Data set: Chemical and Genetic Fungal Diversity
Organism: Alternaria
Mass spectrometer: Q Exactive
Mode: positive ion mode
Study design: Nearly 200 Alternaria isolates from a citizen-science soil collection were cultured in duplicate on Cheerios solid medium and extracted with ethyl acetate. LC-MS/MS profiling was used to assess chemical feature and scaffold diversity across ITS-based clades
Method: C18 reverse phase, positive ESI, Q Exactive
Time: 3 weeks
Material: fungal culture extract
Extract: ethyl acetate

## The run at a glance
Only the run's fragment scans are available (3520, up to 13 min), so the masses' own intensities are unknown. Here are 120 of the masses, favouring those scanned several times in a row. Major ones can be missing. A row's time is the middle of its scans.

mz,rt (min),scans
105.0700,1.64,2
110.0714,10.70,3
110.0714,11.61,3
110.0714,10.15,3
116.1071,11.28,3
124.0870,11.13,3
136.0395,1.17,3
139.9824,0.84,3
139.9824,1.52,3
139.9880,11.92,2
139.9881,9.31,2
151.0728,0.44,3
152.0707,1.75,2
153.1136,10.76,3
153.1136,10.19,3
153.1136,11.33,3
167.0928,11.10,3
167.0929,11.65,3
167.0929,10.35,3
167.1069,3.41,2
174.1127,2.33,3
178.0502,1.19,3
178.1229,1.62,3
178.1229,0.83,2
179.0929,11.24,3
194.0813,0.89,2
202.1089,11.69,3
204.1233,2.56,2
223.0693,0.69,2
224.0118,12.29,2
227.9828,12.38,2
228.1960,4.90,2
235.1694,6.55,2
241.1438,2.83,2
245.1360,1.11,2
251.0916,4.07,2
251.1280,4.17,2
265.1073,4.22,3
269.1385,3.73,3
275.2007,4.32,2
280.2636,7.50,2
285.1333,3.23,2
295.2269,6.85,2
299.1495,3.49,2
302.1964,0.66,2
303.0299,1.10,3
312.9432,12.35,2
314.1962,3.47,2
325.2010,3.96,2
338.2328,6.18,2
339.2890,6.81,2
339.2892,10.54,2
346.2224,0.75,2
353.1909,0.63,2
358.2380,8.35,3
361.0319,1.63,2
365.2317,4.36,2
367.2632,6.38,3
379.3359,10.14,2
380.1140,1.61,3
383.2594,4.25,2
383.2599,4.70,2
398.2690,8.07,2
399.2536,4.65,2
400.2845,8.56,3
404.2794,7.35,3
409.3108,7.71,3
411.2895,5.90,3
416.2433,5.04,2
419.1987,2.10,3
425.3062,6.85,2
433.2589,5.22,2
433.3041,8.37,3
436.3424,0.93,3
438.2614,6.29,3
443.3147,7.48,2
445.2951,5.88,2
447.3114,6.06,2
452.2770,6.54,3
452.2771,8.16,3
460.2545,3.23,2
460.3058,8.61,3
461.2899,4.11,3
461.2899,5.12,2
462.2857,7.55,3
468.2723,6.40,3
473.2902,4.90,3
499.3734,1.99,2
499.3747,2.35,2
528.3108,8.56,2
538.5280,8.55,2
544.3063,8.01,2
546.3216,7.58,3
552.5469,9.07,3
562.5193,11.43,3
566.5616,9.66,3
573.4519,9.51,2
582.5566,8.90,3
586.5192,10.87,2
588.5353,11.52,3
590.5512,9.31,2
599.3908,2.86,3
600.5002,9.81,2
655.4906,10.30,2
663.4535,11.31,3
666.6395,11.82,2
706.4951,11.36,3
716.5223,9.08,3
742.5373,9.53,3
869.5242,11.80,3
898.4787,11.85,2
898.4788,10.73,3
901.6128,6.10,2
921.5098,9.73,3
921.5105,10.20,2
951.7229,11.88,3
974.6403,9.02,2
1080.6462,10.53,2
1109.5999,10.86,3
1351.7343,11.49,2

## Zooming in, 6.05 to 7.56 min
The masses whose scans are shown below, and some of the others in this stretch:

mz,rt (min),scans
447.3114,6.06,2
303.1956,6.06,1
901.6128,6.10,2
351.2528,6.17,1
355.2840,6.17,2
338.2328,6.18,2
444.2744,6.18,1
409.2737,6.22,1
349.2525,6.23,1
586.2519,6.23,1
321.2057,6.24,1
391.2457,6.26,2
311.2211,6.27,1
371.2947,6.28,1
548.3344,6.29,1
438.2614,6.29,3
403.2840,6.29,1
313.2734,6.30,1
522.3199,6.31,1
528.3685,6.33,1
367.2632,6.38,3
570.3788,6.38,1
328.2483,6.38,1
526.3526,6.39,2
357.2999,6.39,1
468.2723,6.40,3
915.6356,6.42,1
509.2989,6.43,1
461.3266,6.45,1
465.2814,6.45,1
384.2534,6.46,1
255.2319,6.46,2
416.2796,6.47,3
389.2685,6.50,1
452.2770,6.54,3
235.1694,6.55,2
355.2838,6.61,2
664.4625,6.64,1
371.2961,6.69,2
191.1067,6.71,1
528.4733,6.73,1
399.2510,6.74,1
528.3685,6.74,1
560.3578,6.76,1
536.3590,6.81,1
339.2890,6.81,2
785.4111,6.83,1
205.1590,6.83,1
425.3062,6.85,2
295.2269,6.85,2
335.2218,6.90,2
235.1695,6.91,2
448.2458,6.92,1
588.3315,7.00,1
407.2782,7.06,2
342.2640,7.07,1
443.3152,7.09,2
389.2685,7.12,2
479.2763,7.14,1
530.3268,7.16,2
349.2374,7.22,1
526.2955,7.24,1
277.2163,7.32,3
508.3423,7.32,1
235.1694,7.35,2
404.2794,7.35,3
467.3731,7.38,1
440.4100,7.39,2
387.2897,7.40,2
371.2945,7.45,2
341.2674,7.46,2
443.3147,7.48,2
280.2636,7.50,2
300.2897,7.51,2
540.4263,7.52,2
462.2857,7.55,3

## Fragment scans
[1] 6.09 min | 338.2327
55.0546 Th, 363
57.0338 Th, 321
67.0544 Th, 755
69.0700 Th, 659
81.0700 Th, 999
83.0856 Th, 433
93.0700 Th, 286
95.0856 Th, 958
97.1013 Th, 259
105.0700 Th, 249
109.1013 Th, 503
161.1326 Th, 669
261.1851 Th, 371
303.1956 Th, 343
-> C19H32NO4+; most likely C19H28O4 as [M+NH4]+. No structure assigned. Confidence 0.87.
Peaks: m/z 55.0546 C4H7+; m/z 57.0338 C3H5O+; m/z 67.0544 C5H7+; m/z 69.0700 C5H9+; m/z 81.0700 C6H9+; m/z 83.0856 C6H11+; m/z 93.0700 C7H9+; m/z 95.0856 C7H11+; m/z 97.1013 C7H13+; m/z 105.0700 C8H9+; m/z 109.1013 C8H13+; m/z 161.1326 C12H17+; m/z 261.1851 C17H25O2+ (loss of C2H7NO2); m/z 303.1956 C19H27O3+ (loss of H2O + NH3)

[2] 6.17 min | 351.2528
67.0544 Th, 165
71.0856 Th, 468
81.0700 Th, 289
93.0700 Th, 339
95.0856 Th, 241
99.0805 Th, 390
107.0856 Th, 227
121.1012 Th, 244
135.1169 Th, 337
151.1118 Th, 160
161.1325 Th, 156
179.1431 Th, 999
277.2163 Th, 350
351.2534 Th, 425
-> Ion formula C21H35O4+; adduct and structure open. Confidence 1.00.
Peaks: m/z 67.0544 C5H7+; m/z 71.0856 C5H11+; m/z 81.0700 C6H9+; m/z 93.0700 C7H9+; m/z 95.0856 C7H11+; m/z 99.0805 C6H11O+; m/z 107.0856 C8H11+; m/z 135.1169 C10H15+; m/z 151.1118 C10H15O+; m/z 161.1325 C12H17+; m/z 179.1431 C12H19O+; m/z 277.2163 C18H29O2+ (loss of C3H6O2); m/z 351.2534 C21H35O4+ precursor

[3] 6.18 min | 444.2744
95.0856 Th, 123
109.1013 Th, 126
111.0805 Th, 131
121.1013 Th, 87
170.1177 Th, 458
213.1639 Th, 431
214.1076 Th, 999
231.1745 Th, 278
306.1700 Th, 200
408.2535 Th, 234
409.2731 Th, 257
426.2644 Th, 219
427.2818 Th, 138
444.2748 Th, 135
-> Ion formula C26H38NO5+; adduct and structure open. Confidence 1.00.
Peaks: m/z 95.0856 C7H11+; m/z 109.1013 C8H13+; m/z 111.0805 C7H11O+; m/z 170.1177 C9H16NO2+; m/z 213.1639 C16H21+; m/z 214.1076 C10H16NO4+; m/z 231.1745 C16H23O+; m/z 306.1700 C17H24NO4+; m/z 408.2535 C26H34NO3+ (loss of 2 H2O); m/z 426.2644 C26H36NO4+ (loss of H2O); m/z 444.2748 C26H38NO5+ precursor

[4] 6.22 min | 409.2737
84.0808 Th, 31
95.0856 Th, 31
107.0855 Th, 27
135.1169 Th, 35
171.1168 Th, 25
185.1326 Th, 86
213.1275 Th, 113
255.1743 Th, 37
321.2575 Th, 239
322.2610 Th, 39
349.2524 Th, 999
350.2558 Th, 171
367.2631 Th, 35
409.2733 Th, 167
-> Ion formula C27H37O3+; adduct and structure open. Confidence 0.96.
Peaks: m/z 185.1326 C14H17+; m/z 213.1275 C15H17O+; m/z 321.2575 C24H33+ (loss of C3H4O3); m/z 349.2524 C25H33O+ (loss of C2H4O2); m/z 409.2733 C27H37O3+ precursor

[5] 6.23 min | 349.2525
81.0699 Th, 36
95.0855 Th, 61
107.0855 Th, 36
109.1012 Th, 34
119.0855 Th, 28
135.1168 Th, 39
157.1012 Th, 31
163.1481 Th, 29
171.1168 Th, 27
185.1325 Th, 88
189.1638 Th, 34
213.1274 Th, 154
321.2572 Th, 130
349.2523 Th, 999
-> Ion formula C25H33O+; adduct and structure open. Confidence 0.93.
Peaks: m/z 81.0699 C6H9+; m/z 95.0855 C7H11+; m/z 107.0855 C8H11+; m/z 109.1012 C8H13+; m/z 119.0855 C9H11+; m/z 135.1168 C10H15+; m/z 157.1012 C12H13+; m/z 163.1481 C12H19+; m/z 171.1168 C13H15+; m/z 185.1325 C14H17+; m/z 189.1638 C14H21+; m/z 213.1274 C15H17O+; m/z 321.2572 C24H33+ (loss of CO); m/z 349.2523 C25H33O+ precursor

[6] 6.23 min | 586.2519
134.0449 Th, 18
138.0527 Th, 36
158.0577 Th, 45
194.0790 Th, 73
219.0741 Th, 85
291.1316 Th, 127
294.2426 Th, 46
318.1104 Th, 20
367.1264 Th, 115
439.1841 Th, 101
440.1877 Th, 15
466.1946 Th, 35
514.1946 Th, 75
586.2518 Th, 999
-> C31H37N3NaO7+; most likely C31H37N3O7 as [M+Na]+. No structure assigned. Confidence 0.97.
Candidates for C31H37N3O7 [M+Na]+, with the chance of each: 14% CC1NC(=O)C(C(C)C)OC(=O)C(Cc2ccccc2)NC(=O)C(Cc2ccccc2)OC(=O)C2CCCN2C1=O (in silico); 86% something else
Peaks: m/z 134.0449 C4H8NO4+; m/z 138.0527 C5H9NNaO2+; m/z 158.0577 C8H9NNaO+; m/z 194.0790 C8H13NNaO3+; m/z 219.0741 C9H12N2NaO3+; m/z 291.1316 C13H20N2NaO4+; m/z 318.1104 C18H17NNaO3+; m/z 367.1264 C18H20N2NaO5+; m/z 439.1841 C22H28N2NaO6+; m/z 466.1946 C23H29N3NaO6+; m/z 514.1946 C27H29N3NaO6+ (loss of C4H8O); m/z 586.2518 C31H37N3NaO7+ precursor

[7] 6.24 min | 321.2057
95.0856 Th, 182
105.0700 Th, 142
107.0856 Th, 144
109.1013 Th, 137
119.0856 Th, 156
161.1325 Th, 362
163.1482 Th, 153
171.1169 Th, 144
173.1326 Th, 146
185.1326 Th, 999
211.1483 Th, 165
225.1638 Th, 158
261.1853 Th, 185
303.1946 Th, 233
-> Comes out with scan 1, and together they fit one molecule, C19H28O4, as [M+NH4]+ there and [M+H]+ here. The ion is then C19H29O4+.
Peaks: m/z 95.0856 C7H11+; m/z 105.0700 C8H9+; m/z 107.0856 C8H11+; m/z 109.1013 C8H13+; m/z 119.0856 C9H11+; m/z 161.1325 C12H17+; m/z 163.1482 C12H19+; m/z 171.1169 C13H15+; m/z 173.1326 C13H17+; m/z 185.1326 C14H17+; m/z 211.1483 C16H19+; m/z 225.1638 C17H21+; m/z 261.1853 C17H25O2+ (loss of C2H4O2); m/z 303.1946 C19H27O3+ (loss of H2O)

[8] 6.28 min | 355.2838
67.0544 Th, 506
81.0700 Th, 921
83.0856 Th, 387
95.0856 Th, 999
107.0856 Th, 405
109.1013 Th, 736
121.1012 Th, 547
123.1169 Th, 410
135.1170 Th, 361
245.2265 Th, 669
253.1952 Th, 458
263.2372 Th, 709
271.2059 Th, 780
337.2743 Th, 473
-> Level 3: C21H38O4 | [M+H]+ | MG 18:2 or isomer.
Peaks: m/z 81.0700 C6H9+; m/z 83.0856 C6H11+; m/z 95.0856 C7H11+; m/z 107.0856 C8H11+; m/z 109.1013 C8H13+; m/z 123.1169 C9H15+; m/z 135.1170 C10H15+; m/z 245.2265 C18H29+; m/z 263.2372 C18H31O+ (loss of C3H8O3); m/z 337.2743 C21H37O3+ (loss of H2O)

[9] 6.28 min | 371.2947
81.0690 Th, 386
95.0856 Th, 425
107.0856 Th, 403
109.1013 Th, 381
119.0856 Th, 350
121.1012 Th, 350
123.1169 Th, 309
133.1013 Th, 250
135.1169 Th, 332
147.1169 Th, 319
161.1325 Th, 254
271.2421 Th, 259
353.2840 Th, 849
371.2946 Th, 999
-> Ion formula C25H39O2+; adduct and structure open. Confidence 1.00.
Peaks: m/z 81.0690 C6H9+; m/z 95.0856 C7H11+; m/z 107.0856 C8H11+; m/z 109.1013 C8H13+; m/z 119.0856 C9H11+; m/z 123.1169 C9H15+; m/z 133.1013 C10H13+; m/z 135.1169 C10H15+; m/z 147.1169 C11H15+; m/z 161.1325 C12H17+; m/z 271.2421 C20H31+; m/z 353.2840 C25H37O+ (loss of H2O); m/z 371.2946 C25H39O2+ precursor

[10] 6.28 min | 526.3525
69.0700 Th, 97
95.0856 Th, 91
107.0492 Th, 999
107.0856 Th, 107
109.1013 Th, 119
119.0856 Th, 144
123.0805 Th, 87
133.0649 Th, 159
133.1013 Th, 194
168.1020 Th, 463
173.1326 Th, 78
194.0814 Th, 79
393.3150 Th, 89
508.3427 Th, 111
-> Ion formula C32H48NO5+; adduct and structure open. Confidence 0.98.
Peaks: m/z 69.0700 C5H9+; m/z 95.0856 C7H11+; m/z 107.0492 C7H7O+; m/z 107.0856 C8H11+; m/z 109.1013 C8H13+; m/z 119.0856 C9H11+; m/z 123.0805 C8H11O+; m/z 133.0649 C9H9O+; m/z 133.1013 C10H13+; m/z 168.1020 C9H14NO2+; m/z 173.1326 C13H17+; m/z 194.0814 C10H12NO3+; m/z 393.3150 C28H41O+; m/z 508.3427 C32H46NO4+ (loss of H2O)

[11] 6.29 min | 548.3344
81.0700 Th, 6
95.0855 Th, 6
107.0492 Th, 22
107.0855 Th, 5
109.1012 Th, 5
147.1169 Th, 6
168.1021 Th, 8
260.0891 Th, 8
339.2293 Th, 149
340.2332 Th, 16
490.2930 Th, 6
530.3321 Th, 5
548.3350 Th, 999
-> Ion formula C32H47NNaO5+; adduct and structure open. Another ion of the same compound would help confirm this. Confidence 0.96.
Peaks: m/z 81.0700 C6H9+; m/z 95.0855 C7H11+; m/z 107.0492 C7H7O+; m/z 168.1021 C9H14NO2+; m/z 260.0891 C12H15NNaO4+; m/z 339.2293 C21H32NaO2+; m/z 548.3350 C32H47NNaO5+ precursor

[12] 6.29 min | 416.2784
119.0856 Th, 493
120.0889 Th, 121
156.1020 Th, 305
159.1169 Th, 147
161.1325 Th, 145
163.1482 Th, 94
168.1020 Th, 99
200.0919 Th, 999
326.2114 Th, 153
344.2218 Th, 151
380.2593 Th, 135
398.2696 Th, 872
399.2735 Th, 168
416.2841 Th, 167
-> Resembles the [M+H]+ spectrum of a known compound (CCC(C)c1c(O)c(C(=O)C2C3C(C)CC(C)CC3C=CC2C2(C)OC2C)c(O)n1C, m/z 430.2952); the precursor differs by -CH2. 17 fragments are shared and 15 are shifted. Ion C25H38NO4+, neutral C25H37NO4. Suggests one CH2 fewer (demethylated form or lower homolog). The scaffold is a hypothesis.
Peaks: m/z 119.0856 C9H11+; m/z 156.1020 C8H14NO2+; m/z 159.1169 C12H15+; m/z 161.1325 C12H17+; m/z 163.1482 C12H19+; m/z 168.1020 C9H14NO2+; m/z 200.0919 C9H14NO4+; m/z 326.2114 C21H28NO2+ (loss of C4H10O2); m/z 344.2218 C21H30NO3+ (loss of C4H8O); m/z 380.2593 C25H34NO2+ (loss of 2 H2O); m/z 398.2696 C25H36NO3+ (loss of H2O); m/z 416.2841 C25H38NO4+ precursor

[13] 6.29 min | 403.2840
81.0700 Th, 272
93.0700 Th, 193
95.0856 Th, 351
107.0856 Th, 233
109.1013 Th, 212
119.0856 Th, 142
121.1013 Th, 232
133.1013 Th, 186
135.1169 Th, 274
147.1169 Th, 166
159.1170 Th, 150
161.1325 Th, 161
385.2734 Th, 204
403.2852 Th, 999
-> Ion formula C25H39O4+; adduct and structure open. Confidence 1.00.
Peaks: m/z 81.0700 C6H9+; m/z 93.0700 C7H9+; m/z 95.0856 C7H11+; m/z 107.0856 C8H11+; m/z 109.1013 C8H13+; m/z 119.0856 C9H11+; m/z 133.1013 C10H13+; m/z 135.1169 C10H15+; m/z 147.1169 C11H15+; m/z 159.1170 C12H15+; m/z 161.1325 C12H17+; m/z 385.2734 C25H37O3+ (loss of H2O); m/z 403.2852 C25H39O4+ precursor

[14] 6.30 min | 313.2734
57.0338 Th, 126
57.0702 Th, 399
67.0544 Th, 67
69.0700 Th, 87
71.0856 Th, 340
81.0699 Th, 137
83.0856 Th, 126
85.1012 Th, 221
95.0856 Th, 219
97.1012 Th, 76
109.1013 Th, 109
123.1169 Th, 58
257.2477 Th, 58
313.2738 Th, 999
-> Ion formula C19H37O3+; adduct and structure open. May be an in-source fragment. Confidence 1.00.
Peaks: m/z 57.0338 C3H5O+; m/z 57.0702 C4H9+; m/z 67.0544 C5H7+; m/z 69.0700 C5H9+; m/z 71.0856 C5H11+; m/z 81.0699 C6H9+; m/z 83.0856 C6H11+; m/z 85.1012 C6H13+; m/z 95.0856 C7H11+; m/z 97.1012 C7H13+; m/z 109.1013 C8H13+; m/z 123.1169 C9H15+; m/z 257.2477 C16H33O2+ (loss of C3H4O); m/z 313.2738 C19H37O3+ precursor

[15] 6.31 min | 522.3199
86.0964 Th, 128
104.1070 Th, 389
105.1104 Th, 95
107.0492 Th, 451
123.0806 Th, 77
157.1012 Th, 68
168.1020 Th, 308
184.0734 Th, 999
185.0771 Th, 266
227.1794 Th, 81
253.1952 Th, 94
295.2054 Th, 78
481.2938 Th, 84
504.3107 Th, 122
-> Candidate ion formulas, none certain: C32H44NO5+, score 0.44. Losses from the precursor: H2O to 504.3107. Low-mass fragments fit 157.1012 C12H13+, 123.0806 C8H11O+, 107.0492 C7H7O+, 104.1070 C5H14NO+, 86.0964 C5H12N+.

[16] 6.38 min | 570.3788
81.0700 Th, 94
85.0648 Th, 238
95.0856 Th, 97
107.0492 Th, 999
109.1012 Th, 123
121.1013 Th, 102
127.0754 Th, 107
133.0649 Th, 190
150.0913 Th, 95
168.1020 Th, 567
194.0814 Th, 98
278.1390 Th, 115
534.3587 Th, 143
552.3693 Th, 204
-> Ion formula C34H52NO6+; adduct and structure open. Confidence 0.95.
Peaks: m/z 81.0700 C6H9+; m/z 85.0648 C5H9O+; m/z 95.0856 C7H11+; m/z 107.0492 C7H7O+; m/z 109.1012 C8H13+; m/z 127.0754 C7H11O2+; m/z 133.0649 C9H9O+; m/z 150.0913 C9H12NO+; m/z 168.1020 C9H14NO2+; m/z 194.0814 C10H12NO3+; m/z 278.1390 C15H20NO4+; m/z 534.3587 C34H48NO4+ (loss of 2 H2O); m/z 552.3693 C34H50NO5+ (loss of H2O)

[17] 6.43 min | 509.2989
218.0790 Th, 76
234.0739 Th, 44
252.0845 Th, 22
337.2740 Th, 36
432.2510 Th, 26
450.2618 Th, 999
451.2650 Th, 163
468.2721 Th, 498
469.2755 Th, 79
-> Best ion formula, uncertain: C28H42N2NaO5+. Another ion of the same compound would help confirm this. Confidence 0.72.
Peaks: m/z 218.0790 C10H13NNaO3+; m/z 234.0739 C10H13NNaO4+; m/z 450.2618 C26H37NNaO4+ (loss of C2H5NO); m/z 468.2721 C26H39NNaO5+ (loss of C2H3N)

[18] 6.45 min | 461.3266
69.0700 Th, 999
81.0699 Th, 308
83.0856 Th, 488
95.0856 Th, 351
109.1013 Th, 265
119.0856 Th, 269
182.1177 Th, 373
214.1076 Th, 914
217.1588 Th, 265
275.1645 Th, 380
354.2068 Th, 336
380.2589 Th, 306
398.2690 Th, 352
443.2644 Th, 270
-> Best ion formula, uncertain: C28H45O5+. Confidence 0.84.
Peaks: m/z 69.0700 C5H9+; m/z 81.0699 C6H9+; m/z 83.0856 C6H11+; m/z 95.0856 C7H11+; m/z 109.1013 C8H13+; m/z 119.0856 C9H11+; m/z 217.1588 C15H21O+; m/z 275.1645 C17H23O3+

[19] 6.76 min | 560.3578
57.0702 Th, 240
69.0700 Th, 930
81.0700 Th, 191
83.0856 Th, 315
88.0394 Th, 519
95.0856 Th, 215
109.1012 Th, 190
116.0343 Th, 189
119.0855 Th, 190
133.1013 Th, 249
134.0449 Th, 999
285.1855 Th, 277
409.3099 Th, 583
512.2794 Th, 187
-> C32H50NO7+; most likely C32H49NO7 as [M+H]+. No structure assigned. This scan alone may not settle the call. Confidence 0.75.
Peaks: m/z 57.0702 C4H9+; m/z 69.0700 C5H9+; m/z 81.0700 C6H9+; m/z 83.0856 C6H11+; m/z 88.0394 C3H6NO2+; m/z 95.0856 C7H11+; m/z 109.1012 C8H13+; m/z 116.0343 C4H6NO3+; m/z 119.0855 C9H11+; m/z 133.1013 C10H13+; m/z 134.0449 C4H8NO4+; m/z 285.1855 C19H25O2+; m/z 409.3099 C28H41O2+

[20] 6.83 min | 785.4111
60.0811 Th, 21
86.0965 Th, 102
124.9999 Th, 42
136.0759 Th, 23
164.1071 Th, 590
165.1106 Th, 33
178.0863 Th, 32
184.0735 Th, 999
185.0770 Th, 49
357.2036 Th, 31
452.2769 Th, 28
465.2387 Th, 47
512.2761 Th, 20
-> Low-mass fragments fit 164.1071 C10H14NO+, 86.0965 C5H12N+.

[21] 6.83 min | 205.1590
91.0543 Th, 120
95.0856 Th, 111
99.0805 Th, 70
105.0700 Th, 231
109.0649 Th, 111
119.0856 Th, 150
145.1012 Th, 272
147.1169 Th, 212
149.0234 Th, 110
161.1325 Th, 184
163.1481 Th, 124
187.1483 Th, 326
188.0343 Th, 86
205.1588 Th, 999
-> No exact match. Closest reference: 5-hydroxyculmorin, CC1(C)C(O)CCC2(C)C3C(O)CC2(C)C(O)C31 ([M+H-2H2O]+ 219.1743), shifted by -14.0157 (-CH2). (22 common, 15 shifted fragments) That gives C14H21O+. The formula is firmer than the structure.
Peaks: m/z 91.0543 C7H7+; m/z 95.0856 C7H11+; m/z 99.0805 C6H11O+; m/z 105.0700 C8H9+; m/z 109.0649 C7H9O+ (loss of C7H12); m/z 119.0856 C9H11+ (loss of C5H10O); m/z 145.1012 C11H13+ (loss of C3H8O); m/z 147.1169 C11H15+ (loss of C3H6O); m/z 161.1325 C12H17+ (loss of C2H4O); m/z 163.1481 C12H19+ (loss of C2H2O); m/z 187.1483 C14H19+ (loss of H2O); m/z 205.1588 C14H21O+ precursor

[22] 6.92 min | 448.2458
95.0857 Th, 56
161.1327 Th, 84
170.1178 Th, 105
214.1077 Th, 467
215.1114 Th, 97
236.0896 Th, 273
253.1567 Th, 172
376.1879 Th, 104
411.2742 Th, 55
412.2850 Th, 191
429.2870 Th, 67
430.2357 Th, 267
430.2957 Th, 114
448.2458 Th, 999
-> Ion formula C26H35NNaO4+; adduct and structure open. Another ion of the same compound would help confirm this. Confidence 0.98.
Peaks: m/z 95.0857 C7H11+; m/z 161.1327 C12H17+; m/z 170.1178 C9H16NO2+; m/z 214.1077 C10H16NO4+; m/z 236.0896 C10H15NNaO4+; m/z 253.1567 C16H22NaO+; m/z 376.1879 C22H27NNaO3+ (loss of C4H8O); m/z 430.2357 C26H33NNaO3+ (loss of H2O); m/z 448.2458 C26H35NNaO4+ precursor

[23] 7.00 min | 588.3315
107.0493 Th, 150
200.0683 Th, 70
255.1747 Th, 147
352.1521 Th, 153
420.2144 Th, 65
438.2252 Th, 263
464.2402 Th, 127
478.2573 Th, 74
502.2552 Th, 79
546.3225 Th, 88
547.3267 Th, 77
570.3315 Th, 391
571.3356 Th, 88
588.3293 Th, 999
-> Losses from the precursor: C2H2O to 546.3225. Low-mass fragments fit 107.0493 C7H7O+.

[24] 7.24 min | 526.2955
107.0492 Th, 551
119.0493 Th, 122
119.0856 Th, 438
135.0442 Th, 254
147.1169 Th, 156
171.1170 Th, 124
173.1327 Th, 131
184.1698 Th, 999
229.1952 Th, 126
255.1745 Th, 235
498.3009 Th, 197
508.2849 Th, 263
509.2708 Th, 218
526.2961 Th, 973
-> Ion formula C34H40NO4+; adduct and structure open. Confidence 0.97.
Peaks: m/z 107.0492 C7H7O+; m/z 119.0493 C8H7O+; m/z 119.0856 C9H11+; m/z 135.0442 C8H7O2+; m/z 147.1169 C11H15+; m/z 171.1170 C13H15+; m/z 173.1327 C13H17+; m/z 184.1698 C11H22NO+; m/z 229.1952 C17H25+; m/z 255.1745 C18H23O+; m/z 498.3009 C33H40NO3+ (loss of CO); m/z 508.2849 C34H38NO3+ (loss of H2O); m/z 509.2708 C34H37O4+ (loss of NH3); m/z 526.2961 C34H40NO4+ precursor

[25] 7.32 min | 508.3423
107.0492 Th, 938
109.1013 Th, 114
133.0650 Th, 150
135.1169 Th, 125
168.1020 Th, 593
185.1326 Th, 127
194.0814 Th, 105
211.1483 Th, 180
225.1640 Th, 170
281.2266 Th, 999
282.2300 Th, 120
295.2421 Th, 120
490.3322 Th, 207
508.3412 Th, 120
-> Precursor ion composition C32H46NO4+; no structure assigned.
Peaks: m/z 107.0492 C7H7O+; m/z 109.1013 C8H13+; m/z 133.0650 C9H9O+; m/z 135.1169 C10H15+; m/z 168.1020 C9H14NO2+; m/z 185.1326 C14H17+; m/z 194.0814 C10H12NO3+; m/z 211.1483 C16H19+; m/z 225.1640 C17H21+; m/z 281.2266 C21H29+; m/z 295.2421 C22H31+; m/z 490.3322 C32H44NO3+ (loss of H2O); m/z 508.3412 C32H46NO4+ precursor

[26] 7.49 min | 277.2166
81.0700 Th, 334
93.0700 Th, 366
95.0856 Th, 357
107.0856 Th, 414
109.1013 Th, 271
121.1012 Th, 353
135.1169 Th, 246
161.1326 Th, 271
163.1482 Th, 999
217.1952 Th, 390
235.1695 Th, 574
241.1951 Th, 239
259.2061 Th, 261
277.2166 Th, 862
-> Ion formula C18H29O2+; adduct and structure open. Confidence 1.00.
Peaks: m/z 81.0700 C6H9+; m/z 93.0700 C7H9+; m/z 95.0856 C7H11+; m/z 107.0856 C8H11+; m/z 109.1013 C8H13+; m/z 135.1169 C10H15+; m/z 161.1326 C12H17+; m/z 163.1482 C12H19+; m/z 217.1952 C16H25+ (loss of C2H4O2); m/z 235.1695 C15H23O2+ (loss of C3H6); m/z 241.1951 C18H25+ (loss of 2 H2O); m/z 259.2061 C18H27O+ (loss of H2O); m/z 277.2166 C18H29O2+ precursor

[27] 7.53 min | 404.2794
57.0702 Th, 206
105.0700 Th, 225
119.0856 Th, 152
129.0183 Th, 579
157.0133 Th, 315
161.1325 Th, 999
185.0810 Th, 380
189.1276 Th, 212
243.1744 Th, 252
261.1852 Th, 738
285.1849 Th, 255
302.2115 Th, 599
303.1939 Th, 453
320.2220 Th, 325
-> Best ion formula, uncertain: C24H38NO4+. Another ion of the same compound would help confirm this. Confidence 0.71.
Peaks: m/z 57.0702 C4H9+; m/z 105.0700 C8H9+; m/z 119.0856 C9H11+; m/z 129.0183 C5H5O4+; m/z 161.1325 C12H17+; m/z 185.0810 C9H13O4+; m/z 189.1276 C13H17O+; m/z 243.1744 C17H23O+; m/z 261.1852 C17H25O2+; m/z 285.1849 C19H25O2+; m/z 302.2115 C19H28NO2+; m/z 320.2220 C19H30NO3+ (loss of C5H8O)

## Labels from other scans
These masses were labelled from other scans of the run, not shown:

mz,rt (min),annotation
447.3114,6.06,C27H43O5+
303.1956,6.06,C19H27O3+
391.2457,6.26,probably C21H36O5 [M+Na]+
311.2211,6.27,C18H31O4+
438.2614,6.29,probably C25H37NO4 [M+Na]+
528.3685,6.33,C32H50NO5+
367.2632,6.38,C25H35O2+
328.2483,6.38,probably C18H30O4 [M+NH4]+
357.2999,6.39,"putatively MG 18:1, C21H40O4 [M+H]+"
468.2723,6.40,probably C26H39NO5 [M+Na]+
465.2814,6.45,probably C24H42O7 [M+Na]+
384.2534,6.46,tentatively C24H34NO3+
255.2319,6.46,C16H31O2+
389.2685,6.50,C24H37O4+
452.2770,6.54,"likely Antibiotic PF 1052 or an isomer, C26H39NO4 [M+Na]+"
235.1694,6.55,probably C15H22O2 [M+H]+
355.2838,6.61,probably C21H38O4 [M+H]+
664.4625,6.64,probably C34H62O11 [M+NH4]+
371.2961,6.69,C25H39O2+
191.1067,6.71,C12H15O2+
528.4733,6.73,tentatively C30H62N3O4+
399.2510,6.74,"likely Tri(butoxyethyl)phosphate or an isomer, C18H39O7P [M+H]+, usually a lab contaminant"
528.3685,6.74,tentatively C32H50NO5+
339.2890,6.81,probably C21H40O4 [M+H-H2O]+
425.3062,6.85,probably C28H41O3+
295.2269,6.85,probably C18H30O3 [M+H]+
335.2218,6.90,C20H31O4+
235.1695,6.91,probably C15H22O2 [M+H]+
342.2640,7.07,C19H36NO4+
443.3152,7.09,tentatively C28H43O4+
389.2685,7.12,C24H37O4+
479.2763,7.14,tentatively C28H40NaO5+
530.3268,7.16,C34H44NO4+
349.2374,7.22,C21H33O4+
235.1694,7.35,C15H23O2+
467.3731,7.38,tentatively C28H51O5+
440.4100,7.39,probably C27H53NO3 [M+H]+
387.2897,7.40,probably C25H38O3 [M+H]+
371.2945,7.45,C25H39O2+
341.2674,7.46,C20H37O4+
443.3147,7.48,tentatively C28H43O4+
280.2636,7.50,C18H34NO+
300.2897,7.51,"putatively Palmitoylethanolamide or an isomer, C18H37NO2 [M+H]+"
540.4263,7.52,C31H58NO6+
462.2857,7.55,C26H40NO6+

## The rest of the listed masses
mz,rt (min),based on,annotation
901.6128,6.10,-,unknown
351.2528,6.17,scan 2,C21H35O4+
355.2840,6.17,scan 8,"tentatively MG 18:2 or an isomer, C21H38O4 [M+H]+"
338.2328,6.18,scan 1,probably C19H28O4 [M+NH4]+
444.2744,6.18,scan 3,C26H38NO5+
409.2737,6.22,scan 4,C27H37O3+
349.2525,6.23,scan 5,C25H33O+
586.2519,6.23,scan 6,probably C31H37N3O7 [M+Na]+
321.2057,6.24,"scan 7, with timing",probably [M+H]+ of the molecule that gives 338.2328 (C19H28O4)
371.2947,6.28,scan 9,C25H39O2+
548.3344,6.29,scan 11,probably C32H47NNaO5+
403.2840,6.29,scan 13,C25H39O4+
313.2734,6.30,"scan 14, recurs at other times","C19H37O3+ (perhaps background, or a peak's tail)"
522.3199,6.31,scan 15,unknown
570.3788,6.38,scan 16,C34H52NO6+
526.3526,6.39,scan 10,C32H48NO5+
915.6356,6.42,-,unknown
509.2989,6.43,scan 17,tentatively C28H42N2NaO5+
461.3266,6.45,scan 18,tentatively C28H45O5+
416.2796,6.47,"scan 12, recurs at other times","probably C25H37NO4 [M+H]+ (perhaps background, or a peak's tail)"
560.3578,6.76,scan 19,probably C32H49NO7 [M+H]+
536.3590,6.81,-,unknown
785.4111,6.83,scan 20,unknown
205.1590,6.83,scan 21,C14H21O+
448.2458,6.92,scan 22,probably C26H35NNaO4+
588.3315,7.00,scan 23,unknown
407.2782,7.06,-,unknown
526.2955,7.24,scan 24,C34H40NO4+
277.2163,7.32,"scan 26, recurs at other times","C18H29O2+ (perhaps background, or a peak's tail)"
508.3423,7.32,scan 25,C32H46NO4+
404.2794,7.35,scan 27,tentatively C24H38NO4+

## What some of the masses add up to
- At 6.18 min, 2 masses probably come from one molecule, C19H28O4: 338.2328 [M+NH4]+ and 321.2057 [M+H]+.